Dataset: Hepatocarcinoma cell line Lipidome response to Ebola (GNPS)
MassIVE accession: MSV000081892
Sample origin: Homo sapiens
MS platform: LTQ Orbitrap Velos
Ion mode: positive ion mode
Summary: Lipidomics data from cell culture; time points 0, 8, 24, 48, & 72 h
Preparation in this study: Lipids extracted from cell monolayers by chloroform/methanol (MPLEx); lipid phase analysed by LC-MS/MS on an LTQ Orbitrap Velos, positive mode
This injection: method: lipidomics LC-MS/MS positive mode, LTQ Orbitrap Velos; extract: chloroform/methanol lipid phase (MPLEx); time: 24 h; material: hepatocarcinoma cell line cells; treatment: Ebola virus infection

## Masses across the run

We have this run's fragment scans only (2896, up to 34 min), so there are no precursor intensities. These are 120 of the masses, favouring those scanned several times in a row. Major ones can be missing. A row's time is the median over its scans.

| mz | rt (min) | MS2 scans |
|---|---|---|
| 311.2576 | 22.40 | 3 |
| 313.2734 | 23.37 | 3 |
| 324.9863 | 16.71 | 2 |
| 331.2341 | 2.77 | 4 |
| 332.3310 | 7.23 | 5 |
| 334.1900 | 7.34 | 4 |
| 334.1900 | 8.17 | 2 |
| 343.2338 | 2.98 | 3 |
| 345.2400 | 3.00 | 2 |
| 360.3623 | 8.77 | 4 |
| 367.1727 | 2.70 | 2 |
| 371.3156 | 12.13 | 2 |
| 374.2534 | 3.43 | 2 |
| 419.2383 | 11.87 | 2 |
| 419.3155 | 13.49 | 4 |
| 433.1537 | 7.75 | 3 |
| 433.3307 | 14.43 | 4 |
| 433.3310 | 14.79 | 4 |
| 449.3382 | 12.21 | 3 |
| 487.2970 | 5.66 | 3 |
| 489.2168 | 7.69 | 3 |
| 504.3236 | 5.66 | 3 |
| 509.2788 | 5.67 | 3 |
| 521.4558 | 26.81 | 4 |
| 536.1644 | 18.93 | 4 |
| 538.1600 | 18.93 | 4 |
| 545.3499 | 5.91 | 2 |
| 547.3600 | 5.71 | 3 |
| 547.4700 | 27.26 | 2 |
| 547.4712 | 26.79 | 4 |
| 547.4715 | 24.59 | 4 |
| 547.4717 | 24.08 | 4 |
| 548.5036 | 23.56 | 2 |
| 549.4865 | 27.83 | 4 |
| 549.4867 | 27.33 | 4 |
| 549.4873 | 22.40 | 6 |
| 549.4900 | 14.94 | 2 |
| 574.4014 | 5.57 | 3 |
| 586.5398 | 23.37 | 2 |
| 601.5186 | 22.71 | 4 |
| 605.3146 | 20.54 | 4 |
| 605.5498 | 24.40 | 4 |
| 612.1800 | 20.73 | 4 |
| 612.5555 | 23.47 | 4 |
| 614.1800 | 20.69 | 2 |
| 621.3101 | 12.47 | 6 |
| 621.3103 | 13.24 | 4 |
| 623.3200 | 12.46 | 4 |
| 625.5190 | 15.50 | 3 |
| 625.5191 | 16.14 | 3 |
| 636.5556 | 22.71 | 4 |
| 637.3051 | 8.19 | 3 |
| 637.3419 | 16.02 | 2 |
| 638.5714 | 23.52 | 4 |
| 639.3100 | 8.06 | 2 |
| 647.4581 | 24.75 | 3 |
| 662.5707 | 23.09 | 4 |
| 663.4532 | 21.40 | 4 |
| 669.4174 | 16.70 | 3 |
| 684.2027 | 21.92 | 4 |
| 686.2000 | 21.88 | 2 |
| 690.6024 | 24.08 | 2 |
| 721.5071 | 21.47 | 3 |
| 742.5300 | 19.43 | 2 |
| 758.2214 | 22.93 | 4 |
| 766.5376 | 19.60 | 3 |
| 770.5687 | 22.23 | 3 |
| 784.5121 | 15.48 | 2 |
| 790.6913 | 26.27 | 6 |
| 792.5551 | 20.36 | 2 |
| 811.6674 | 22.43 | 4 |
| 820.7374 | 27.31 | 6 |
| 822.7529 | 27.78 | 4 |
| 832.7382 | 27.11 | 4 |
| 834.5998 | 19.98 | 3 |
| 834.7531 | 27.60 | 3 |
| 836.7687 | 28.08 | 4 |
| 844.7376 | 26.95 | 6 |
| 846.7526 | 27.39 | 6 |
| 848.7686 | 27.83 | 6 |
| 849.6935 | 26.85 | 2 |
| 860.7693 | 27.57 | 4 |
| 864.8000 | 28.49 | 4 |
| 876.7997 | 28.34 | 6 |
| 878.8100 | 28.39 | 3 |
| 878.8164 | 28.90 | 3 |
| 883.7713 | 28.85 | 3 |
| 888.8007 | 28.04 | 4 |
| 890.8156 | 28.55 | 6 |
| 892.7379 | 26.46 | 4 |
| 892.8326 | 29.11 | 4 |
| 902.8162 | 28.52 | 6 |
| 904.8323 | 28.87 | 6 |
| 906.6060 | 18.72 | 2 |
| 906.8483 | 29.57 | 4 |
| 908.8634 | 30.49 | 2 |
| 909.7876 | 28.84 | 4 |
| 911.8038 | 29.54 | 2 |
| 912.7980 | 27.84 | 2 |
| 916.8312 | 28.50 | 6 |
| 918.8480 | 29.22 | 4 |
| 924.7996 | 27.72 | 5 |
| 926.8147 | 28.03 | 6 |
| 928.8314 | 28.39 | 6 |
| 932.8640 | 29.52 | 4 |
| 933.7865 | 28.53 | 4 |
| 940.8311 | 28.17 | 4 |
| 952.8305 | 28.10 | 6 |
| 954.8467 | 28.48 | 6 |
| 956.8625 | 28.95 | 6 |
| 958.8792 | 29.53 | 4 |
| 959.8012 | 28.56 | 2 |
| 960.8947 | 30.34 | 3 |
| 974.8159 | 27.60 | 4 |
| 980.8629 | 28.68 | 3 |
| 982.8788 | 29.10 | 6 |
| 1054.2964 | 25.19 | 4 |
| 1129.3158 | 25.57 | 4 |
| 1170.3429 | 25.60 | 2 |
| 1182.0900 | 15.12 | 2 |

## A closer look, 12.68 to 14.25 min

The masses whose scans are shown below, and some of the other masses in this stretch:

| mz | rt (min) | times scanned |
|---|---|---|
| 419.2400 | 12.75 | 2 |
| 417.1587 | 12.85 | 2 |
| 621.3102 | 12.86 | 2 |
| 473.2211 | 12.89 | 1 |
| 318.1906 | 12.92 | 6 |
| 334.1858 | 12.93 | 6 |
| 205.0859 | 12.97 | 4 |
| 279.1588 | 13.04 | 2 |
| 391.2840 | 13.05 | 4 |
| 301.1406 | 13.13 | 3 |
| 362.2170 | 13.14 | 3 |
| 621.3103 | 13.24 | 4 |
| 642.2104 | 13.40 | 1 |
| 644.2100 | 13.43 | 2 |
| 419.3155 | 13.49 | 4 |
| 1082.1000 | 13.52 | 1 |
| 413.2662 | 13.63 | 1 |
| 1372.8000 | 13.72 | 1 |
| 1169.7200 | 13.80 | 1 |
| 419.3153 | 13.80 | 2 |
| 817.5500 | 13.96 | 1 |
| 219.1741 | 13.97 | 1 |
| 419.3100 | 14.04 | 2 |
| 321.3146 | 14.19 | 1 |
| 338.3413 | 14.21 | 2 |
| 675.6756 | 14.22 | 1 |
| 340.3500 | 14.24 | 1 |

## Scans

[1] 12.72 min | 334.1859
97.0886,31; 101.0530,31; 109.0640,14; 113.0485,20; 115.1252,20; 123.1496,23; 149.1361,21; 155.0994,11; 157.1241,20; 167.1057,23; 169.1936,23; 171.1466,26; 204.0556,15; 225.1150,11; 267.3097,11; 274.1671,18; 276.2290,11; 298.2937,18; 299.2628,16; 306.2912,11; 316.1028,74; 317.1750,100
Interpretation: Tentative composition C15H28NO7+. A better scan would help confirm this. Much of the strong signal is not assigned to this ion.

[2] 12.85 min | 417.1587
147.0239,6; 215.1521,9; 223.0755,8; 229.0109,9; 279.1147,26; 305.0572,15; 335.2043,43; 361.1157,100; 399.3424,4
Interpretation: Tentative composition C19H31O6P2+. A better scan would help confirm this. Much of the strong signal is not assigned to this ion.

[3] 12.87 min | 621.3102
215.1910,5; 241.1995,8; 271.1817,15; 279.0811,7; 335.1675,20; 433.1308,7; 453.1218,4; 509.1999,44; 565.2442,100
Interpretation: Composition C33H51O7P2+; not identified further. A better scan would help confirm this.

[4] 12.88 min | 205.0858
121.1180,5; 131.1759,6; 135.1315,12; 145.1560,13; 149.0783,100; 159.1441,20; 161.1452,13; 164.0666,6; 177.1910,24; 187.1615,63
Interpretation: Tentative composition C12H13O3+. A better scan would help confirm this. Much of the strong signal is not assigned to this ion.

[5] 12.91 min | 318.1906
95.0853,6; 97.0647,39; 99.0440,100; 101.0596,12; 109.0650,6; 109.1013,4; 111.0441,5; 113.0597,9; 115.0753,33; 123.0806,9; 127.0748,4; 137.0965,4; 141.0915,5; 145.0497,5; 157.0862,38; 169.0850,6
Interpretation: Likely formula C15H24O6 ([M+NH4]+, ion C15H28NO6+). Estimated probability 0.88.
Chance of each structure for C15H24O6 [M+NH4]+: CC=COC1C(C2COC(C)(C)O2)OC2OC(C)(C)OC21 11%; none of these 89%

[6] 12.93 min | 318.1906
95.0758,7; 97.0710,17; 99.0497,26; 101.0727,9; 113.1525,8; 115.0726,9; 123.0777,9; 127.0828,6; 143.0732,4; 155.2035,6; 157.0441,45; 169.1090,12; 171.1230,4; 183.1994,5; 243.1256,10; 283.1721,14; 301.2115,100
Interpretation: Composition C15H28NO6+; not identified further. A better scan would help confirm this. Much of the strong signal is not assigned to this ion.

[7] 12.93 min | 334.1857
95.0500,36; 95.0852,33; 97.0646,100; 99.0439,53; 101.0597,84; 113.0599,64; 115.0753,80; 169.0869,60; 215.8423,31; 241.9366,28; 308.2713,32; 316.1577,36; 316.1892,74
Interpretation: Likely formula C15H24O7 ([M+NH4]+, ion C15H28NO7+). A better scan would help confirm this. Estimated probability 0.74.

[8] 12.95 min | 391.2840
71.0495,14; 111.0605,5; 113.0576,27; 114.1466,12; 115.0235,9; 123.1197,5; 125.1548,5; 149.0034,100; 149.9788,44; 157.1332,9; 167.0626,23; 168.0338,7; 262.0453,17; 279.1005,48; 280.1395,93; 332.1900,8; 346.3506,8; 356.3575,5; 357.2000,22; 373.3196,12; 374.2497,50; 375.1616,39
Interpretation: Tentative composition C24H39O4+. Much of the strong signal is not assigned to this ion.

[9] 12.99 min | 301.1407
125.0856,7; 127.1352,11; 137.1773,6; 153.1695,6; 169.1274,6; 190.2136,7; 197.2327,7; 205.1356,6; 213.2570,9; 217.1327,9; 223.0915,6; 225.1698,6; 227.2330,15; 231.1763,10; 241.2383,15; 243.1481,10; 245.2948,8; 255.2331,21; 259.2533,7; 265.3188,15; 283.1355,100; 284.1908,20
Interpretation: Composition C16H22NaO4+; not identified further. Another ion of the same compound would help confirm this. Much of the strong signal is not assigned to this ion.

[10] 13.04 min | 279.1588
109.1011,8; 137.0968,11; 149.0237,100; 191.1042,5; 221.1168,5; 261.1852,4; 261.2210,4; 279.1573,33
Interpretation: Likely formula C16H22O4 ([M+H]+, ion C16H23O4+). Estimated probability 0.95.

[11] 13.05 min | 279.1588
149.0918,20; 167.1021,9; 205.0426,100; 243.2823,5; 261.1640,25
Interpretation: Composition C16H23O4+; not identified further. A better scan would help confirm this. Much of the strong signal is not assigned to this ion.

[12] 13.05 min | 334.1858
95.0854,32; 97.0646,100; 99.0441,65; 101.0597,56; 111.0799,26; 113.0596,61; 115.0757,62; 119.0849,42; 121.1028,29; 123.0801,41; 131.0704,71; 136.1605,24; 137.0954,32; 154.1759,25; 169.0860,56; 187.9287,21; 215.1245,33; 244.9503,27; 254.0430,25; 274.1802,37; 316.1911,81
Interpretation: Likely formula C15H24O7 ([M+NH4]+, ion C15H28NO7+). A better scan would help confirm this. Estimated probability 0.75.

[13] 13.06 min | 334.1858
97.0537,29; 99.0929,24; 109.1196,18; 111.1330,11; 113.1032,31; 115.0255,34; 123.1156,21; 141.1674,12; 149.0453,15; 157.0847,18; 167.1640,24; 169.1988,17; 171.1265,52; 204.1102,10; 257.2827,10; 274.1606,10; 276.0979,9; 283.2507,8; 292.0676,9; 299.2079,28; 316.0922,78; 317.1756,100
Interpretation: Composition C15H28NO7+; not identified further. A better scan would help confirm this. Much of the strong signal is not assigned to this ion.

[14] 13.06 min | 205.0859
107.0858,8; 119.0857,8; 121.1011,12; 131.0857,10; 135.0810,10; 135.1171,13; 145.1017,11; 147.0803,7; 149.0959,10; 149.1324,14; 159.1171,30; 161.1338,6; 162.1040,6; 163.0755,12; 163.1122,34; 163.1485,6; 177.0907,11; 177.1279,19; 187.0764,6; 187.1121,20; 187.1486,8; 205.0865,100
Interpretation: Neutral losses: CO to 177.0907, C2H2O to 163.0755, C2H2O3 to 131.0857, C3H2O3 to 119.0857. Tentative composition C12H13O3+. A better scan would help confirm this.

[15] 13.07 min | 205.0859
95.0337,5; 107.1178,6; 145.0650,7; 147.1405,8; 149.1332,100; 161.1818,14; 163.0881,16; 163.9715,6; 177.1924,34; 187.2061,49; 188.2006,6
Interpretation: Tentative composition C12H13O3+. A better scan would help confirm this. Much of the strong signal is not assigned to this ion.

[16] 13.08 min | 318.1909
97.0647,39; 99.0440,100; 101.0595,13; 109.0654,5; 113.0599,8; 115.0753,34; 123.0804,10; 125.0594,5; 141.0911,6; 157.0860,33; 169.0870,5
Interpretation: Likely formula C15H24O6 ([M+NH4]+, ion C15H28NO6+). Estimated probability 0.88.
Chance of each structure for C15H24O6 [M+NH4]+: CC=COC1C(C2COC(C)(C)O2)OC2OC(C)(C)OC21 11%; none of these 89%

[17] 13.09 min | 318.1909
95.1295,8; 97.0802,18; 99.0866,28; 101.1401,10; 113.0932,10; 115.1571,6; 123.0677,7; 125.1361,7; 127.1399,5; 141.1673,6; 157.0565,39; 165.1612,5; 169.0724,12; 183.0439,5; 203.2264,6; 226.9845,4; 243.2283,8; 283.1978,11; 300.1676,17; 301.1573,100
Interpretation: Composition C15H28NO6+; not identified further. A better scan would help confirm this. Much of the strong signal is not assigned to this ion.

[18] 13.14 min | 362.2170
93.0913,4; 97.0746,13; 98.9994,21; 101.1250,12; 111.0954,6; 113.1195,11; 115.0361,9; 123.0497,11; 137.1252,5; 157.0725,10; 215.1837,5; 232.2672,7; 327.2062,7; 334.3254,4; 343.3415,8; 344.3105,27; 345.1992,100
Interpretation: Composition C17H32NO7+; not identified further. A better scan would help confirm this. Much of the strong signal is not assigned to this ion.

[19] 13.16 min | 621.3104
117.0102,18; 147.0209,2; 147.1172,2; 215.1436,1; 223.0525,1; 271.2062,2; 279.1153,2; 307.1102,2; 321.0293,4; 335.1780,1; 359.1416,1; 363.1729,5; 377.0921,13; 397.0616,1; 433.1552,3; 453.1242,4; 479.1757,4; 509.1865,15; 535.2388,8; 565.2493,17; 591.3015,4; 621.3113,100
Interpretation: Neutral losses: CH2O to 591.3015, C4H8 to 565.2493. Likely formula C33H50O7P2 ([M+H]+, ion C33H51O7P2+). A better scan would help confirm this. Estimated probability 0.83.
Chance of each structure for C33H50O7P2 [M+H]+: CC(C)(C)c1ccc(OP2OCC3(CO2)COP(=O)(Oc2ccc(C(C)(C)C)cc2C(C)(C)C)OC3)c(C(C)(C)C)c1 29%; CC(C)(C)c1ccc(OP2(=O)OCC3(CO2)COP(=O)(c2ccc(C(C)(C)C)cc2C(C)(C)C)OC3)c(C(C)(C)C)c1 (in silico) 3%; none of these 68%

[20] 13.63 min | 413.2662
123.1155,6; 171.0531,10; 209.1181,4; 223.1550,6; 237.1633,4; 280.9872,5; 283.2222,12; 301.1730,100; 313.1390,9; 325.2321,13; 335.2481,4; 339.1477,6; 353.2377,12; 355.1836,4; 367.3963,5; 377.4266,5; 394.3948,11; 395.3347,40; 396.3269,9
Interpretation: Tentative composition C24H38NaO4+. Much of the strong signal is not assigned to this ion.

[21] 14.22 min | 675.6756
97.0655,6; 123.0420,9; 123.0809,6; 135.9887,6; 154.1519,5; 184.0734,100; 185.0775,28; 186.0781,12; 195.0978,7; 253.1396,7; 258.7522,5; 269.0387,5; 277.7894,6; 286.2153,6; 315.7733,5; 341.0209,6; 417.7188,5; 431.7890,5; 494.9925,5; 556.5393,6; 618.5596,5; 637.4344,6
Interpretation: Fragments with one fitting formula: 123.0809 C8H11O+, 97.0655 C6H9O+.

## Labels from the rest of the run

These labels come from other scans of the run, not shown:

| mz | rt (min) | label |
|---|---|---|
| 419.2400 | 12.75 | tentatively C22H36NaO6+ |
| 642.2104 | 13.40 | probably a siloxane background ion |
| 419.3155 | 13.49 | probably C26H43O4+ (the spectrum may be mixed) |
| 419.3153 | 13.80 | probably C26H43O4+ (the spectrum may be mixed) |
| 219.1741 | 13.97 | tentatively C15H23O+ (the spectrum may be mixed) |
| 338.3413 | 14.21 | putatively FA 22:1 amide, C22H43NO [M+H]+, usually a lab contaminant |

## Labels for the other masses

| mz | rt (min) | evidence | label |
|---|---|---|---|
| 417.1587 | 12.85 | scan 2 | tentatively C19H31O6P2+ (the spectrum may be mixed) |
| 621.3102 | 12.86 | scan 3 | probably C33H51O7P2+ |
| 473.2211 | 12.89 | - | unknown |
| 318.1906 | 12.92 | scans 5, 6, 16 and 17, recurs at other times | probably C15H24O6 [M+NH4]+ (perhaps background, or a peak's tail) |
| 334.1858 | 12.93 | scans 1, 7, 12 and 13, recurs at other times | probably C15H24O7 [M+NH4]+ (perhaps background, or a peak's tail) |
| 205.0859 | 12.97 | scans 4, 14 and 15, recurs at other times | tentatively C12H13O3+ (the spectrum may be mixed) (perhaps background, or a peak's tail) |
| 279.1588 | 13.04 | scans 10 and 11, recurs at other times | probably C16H22O4 [M+H]+ (perhaps background, or a peak's tail) |
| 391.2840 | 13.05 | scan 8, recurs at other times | tentatively C24H39O4+ (the spectrum may be mixed) (perhaps background, or a peak's tail) |
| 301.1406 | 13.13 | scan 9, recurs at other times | probably C16H22NaO4+ (the spectrum may be mixed) (perhaps background, or a peak's tail) |
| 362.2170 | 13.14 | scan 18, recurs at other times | probably C17H32NO7+ (the spectrum may be mixed) (perhaps background, or a peak's tail) |
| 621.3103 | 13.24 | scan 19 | probably C33H50O7P2 [M+H]+ |
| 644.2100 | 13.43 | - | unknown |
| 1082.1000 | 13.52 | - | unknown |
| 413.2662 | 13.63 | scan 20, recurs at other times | tentatively C24H38NaO4+ (the spectrum may be mixed) (perhaps background, or a peak's tail) |
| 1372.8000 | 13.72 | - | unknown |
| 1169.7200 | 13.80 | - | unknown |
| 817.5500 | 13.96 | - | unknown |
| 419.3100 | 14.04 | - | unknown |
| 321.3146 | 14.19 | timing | probably [M+H-NH3]+ of the molecule that gives 338.3413 (putatively FA 22:1 amide), usually a lab contaminant |
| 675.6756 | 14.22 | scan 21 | unknown |
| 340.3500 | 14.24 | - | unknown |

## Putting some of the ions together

- At 14.21 min, 2 masses probably come from one molecule, putatively FA 22:1 amide (C22H43NO), usually a lab contaminant: 338.3413 [M+H]+ and 321.3146 [M+H-NH3]+.